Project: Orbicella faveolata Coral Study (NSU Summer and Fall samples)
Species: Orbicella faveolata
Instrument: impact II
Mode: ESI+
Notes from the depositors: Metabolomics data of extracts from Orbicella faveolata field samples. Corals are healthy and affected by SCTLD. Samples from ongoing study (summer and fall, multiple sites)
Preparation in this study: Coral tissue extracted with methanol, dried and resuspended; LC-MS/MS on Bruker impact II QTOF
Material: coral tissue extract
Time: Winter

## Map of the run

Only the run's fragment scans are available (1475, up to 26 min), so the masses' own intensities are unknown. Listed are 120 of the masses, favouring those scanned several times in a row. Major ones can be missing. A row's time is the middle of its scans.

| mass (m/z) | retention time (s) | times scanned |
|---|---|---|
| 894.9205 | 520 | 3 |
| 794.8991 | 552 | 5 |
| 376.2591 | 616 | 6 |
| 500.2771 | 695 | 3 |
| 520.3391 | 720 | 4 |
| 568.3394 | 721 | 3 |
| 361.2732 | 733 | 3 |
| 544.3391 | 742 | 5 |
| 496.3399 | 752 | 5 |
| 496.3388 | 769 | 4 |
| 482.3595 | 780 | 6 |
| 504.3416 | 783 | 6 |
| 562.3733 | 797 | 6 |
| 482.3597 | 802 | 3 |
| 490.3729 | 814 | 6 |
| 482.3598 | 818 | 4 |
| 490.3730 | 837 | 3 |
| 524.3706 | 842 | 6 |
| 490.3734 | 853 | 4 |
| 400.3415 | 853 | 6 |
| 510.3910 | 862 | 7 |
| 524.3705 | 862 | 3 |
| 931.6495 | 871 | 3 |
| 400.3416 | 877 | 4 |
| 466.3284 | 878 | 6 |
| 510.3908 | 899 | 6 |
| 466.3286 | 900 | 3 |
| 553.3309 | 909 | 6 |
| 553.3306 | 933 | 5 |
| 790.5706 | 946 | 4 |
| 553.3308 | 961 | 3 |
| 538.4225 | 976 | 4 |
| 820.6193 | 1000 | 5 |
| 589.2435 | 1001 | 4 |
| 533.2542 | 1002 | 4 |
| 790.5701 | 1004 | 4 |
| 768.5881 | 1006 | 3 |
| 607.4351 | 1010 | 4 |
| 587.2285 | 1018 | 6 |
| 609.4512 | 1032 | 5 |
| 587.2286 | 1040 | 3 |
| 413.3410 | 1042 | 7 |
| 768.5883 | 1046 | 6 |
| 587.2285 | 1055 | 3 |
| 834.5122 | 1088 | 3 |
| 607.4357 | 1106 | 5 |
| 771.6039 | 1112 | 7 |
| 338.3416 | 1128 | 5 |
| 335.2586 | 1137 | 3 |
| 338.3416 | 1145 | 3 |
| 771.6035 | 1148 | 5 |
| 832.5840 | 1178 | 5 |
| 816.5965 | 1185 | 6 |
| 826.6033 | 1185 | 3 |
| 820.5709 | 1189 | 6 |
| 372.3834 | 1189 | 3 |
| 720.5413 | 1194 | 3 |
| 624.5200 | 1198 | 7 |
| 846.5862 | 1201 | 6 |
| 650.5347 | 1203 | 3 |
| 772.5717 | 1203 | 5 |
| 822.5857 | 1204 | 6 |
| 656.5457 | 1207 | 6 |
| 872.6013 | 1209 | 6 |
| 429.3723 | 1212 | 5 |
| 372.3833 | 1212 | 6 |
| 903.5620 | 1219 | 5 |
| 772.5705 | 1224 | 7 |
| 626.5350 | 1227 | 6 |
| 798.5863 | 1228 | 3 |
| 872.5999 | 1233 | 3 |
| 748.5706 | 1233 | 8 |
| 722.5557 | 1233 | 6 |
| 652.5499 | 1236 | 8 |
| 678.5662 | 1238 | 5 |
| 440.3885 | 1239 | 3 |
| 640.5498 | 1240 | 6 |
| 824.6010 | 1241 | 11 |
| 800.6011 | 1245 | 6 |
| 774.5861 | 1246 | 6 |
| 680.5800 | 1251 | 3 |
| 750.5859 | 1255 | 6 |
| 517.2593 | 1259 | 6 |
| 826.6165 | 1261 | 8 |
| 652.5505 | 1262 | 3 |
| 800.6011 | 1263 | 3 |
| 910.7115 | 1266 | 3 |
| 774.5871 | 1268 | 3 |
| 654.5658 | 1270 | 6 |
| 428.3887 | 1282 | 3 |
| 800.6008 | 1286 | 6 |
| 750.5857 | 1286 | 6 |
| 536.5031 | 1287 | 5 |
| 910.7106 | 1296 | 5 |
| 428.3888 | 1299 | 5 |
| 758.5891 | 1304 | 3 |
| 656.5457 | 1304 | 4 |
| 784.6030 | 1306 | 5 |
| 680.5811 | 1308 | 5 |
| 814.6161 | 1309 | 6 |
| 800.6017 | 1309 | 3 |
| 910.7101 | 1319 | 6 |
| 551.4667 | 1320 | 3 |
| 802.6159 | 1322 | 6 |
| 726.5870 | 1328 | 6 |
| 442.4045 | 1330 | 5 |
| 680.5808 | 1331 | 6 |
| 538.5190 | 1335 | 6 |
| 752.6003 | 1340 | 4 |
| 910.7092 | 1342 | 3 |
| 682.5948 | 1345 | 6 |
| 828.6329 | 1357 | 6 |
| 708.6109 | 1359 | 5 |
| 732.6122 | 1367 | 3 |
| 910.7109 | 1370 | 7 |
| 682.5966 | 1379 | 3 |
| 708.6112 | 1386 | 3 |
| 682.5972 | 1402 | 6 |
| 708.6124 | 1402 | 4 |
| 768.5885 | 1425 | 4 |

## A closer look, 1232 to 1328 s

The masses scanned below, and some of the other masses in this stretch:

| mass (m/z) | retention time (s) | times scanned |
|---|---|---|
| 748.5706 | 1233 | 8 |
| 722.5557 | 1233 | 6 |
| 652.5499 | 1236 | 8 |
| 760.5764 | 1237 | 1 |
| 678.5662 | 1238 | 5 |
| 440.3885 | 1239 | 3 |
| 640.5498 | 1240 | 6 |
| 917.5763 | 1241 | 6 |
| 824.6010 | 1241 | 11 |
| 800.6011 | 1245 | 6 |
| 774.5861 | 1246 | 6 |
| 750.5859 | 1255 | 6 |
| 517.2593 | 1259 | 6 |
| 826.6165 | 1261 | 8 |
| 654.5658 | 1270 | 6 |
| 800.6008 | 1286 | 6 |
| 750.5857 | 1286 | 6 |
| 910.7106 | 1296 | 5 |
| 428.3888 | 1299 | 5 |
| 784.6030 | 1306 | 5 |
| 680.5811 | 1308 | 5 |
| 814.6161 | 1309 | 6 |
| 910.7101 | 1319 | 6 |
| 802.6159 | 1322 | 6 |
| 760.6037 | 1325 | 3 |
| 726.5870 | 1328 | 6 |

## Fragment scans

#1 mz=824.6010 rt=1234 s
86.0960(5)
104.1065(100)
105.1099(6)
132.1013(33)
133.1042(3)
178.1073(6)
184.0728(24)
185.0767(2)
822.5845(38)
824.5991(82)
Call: Tentative composition C50H82NO8+.
Peak formulas, by exact mass:
824.5991 = precursor
178.1073 = C7H16NO4+
132.1013 = C6H14NO2+
104.1065 = C5H14NO+
86.0960 = C5H12N+

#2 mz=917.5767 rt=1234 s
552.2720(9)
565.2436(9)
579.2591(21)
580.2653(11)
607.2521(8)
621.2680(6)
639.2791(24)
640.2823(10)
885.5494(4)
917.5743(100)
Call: Tentatively C=Cc1c(C)c2cc3nc(c4c5nc(cc6[nH]c(cc1[nH]2)c(C)c6CC)C(C)=C5C(=O)OC4(OC)C(=O)OC)C(CCC(=O)OCC=C(C)CCCC(C)CCCC(C)CCCC(C)C)C3C or a related isomer (C56H76N4O7, [M+H]+). A better scan would help confirm this.
Peak formulas, by exact mass:
917.5743 = precursor
885.5494 = C55H73N4O6+ (loss of CH4O)
639.2791 = C36H39N4O7+
621.2680 = C36H37N4O6+
607.2521 = C35H35N4O6+
580.2653 = C34H36N4O5+•
579.2591 = C34H35N4O5+
565.2436 = C33H33N4O5+
552.2720 = C35H38NO5+

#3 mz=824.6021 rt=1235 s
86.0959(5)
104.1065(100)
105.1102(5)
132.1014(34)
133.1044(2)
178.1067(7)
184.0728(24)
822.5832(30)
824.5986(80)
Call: Tentative composition C50H82NO8+.
Peak formulas, by exact mass:
824.5986 = precursor
178.1067 = C7H16NO4+
132.1014 = C6H14NO2+
104.1065 = C5H14NO+
86.0959 = C5H12N+

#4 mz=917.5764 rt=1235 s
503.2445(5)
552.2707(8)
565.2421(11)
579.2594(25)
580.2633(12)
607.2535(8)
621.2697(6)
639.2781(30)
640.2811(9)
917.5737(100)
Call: C56H77N4O7+; most likely C56H76N4O7 as [M+H]+. No structure assigned. Likely class: Tetrapyrroles and derivatives. A better scan would help confirm this.
Structure candidates for C56H76N4O7 [M+H]+, most likely first:
C=Cc1c(C)c2cc3nc(c4c5nc(cc6[nH]c(cc1[nH]2)c(C)c6CC)C(C)=C5C(=O)OC4(OC)C(=O)OC)C(CCC(=O)OCC=C(C)CCCC(C)CCCC(C)CCCC(C)C)C3C: 0.29
C=Cc1c2[nH]c(c1C)C=C1N=C(C(=C(O)C(=O)OC)C3=NC(=CC4=NC(=C2)C(C)=C4CC)C(C)=C3C(=O)OC)C(CCC(=O)OCC=C(C)CCCC(C)CCCC(C)CCCC(C)C)C1C: 0.20
not listed: 0.51
Peak formulas, by exact mass:
917.5737 = precursor
639.2781 = C36H39N4O7+
621.2697 = C36H37N4O6+
607.2535 = C35H35N4O6+
579.2594 = C34H35N4O5+
565.2421 = C33H33N4O5+
552.2707 = C30H38N3O7+

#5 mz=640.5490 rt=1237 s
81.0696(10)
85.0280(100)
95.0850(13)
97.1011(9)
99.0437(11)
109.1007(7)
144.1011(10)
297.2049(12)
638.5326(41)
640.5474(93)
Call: Formula candidates: C38H74NO6+, score 0.86. Under C38H74NO6+: assigned product ions: 297.2049 C17H29O4+, 109.1007 C8H13+, 99.0437 C5H7O2+, 97.1011 C7H13+, 95.0850 C7H11+, 85.0280 C4H5O2+, 81.0696 C6H9+.

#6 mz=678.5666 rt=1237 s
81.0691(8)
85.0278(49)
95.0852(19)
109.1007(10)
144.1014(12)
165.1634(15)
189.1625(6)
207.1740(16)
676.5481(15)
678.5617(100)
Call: Formula candidates: C41H76NO6+, score 0.82. Under C41H76NO6+: peaks explained: 207.1740 C14H23O+, 189.1625 C14H21+, 165.1634 C12H21+, 109.1007 C8H13+, 95.0852 C7H11+, 85.0278 C4H5O2+, 81.0691 C6H9+.

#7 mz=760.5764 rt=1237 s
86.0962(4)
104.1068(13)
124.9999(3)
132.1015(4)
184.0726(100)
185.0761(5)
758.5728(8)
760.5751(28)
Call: Probably PC 34:2, C42H80NO8P, as [M+H]+. What was isolated is the M+2 isotope of that ion.

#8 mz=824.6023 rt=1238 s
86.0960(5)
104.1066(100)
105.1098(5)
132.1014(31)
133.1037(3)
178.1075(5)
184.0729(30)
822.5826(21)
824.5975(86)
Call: Small ions: 132.1014 C6H14NO2+, 104.1066 C5H14NO+. Often a marker: 104.1066 (choline); isomers are possible.

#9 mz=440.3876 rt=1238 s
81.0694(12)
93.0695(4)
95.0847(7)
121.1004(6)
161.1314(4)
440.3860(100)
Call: Tentative composition C30H50NO+. A better scan would help confirm this.
Peak formulas, by exact mass:
440.3860 = precursor
161.1314 = C12H17+
121.1004 = C9H13+
95.0847 = C7H11+
93.0695 = C7H9+
81.0694 = C6H9+

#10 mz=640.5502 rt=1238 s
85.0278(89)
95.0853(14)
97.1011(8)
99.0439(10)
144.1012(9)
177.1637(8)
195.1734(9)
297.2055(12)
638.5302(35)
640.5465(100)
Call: Small ions: 99.0439 C5H7O2+, 97.1011 C7H13+, 95.0853 C7H11+, 85.0278 C4H5O2+.

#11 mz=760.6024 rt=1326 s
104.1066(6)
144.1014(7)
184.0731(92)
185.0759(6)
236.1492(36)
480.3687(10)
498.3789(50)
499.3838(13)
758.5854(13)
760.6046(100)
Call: Small ions: 144.1014 C7H14NO2+, 104.1066 C5H14NO+.

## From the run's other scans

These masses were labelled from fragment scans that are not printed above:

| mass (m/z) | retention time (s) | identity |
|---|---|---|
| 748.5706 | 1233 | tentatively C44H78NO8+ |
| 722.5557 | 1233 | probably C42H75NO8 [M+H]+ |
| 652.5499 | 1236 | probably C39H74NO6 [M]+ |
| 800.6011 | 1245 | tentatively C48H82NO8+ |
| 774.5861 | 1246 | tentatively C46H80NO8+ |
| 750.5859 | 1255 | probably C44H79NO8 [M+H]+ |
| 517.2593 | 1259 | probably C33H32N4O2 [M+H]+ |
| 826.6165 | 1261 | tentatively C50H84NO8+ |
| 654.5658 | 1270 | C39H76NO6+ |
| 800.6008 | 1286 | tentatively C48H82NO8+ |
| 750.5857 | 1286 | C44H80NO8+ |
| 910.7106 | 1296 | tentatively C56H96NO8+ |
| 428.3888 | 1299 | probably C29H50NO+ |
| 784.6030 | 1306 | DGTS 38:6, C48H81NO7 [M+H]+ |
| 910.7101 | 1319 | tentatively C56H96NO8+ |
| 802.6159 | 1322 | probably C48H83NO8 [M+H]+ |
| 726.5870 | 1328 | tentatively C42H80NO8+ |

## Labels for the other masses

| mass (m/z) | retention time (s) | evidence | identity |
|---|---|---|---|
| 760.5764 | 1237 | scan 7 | perhaps an isotope peak of C42H81NO8P+ |
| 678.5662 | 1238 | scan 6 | unassigned |
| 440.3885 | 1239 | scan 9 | tentatively C30H50NO+ |
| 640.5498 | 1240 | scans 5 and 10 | unassigned |
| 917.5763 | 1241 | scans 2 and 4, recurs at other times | tentatively C=Cc1c(C)c2cc3nc(c4c5nc(cc6[nH]c(cc1[nH]2)c(C)c6CC)C(C)=C5C(=O)OC4(OC)C(=O)OC)C(CCC(=O)OCC=C(C)CCCC(C)CCCC(C)CCCC(C)C)C3C or an isomer, C56H76N4O7 [M+H]+ (perhaps background, or a peak's tail) |
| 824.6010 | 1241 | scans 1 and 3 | tentatively C50H82NO8+ |
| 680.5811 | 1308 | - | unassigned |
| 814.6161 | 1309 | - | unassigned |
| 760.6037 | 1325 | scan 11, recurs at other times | unassigned (perhaps background, or a peak's tail) |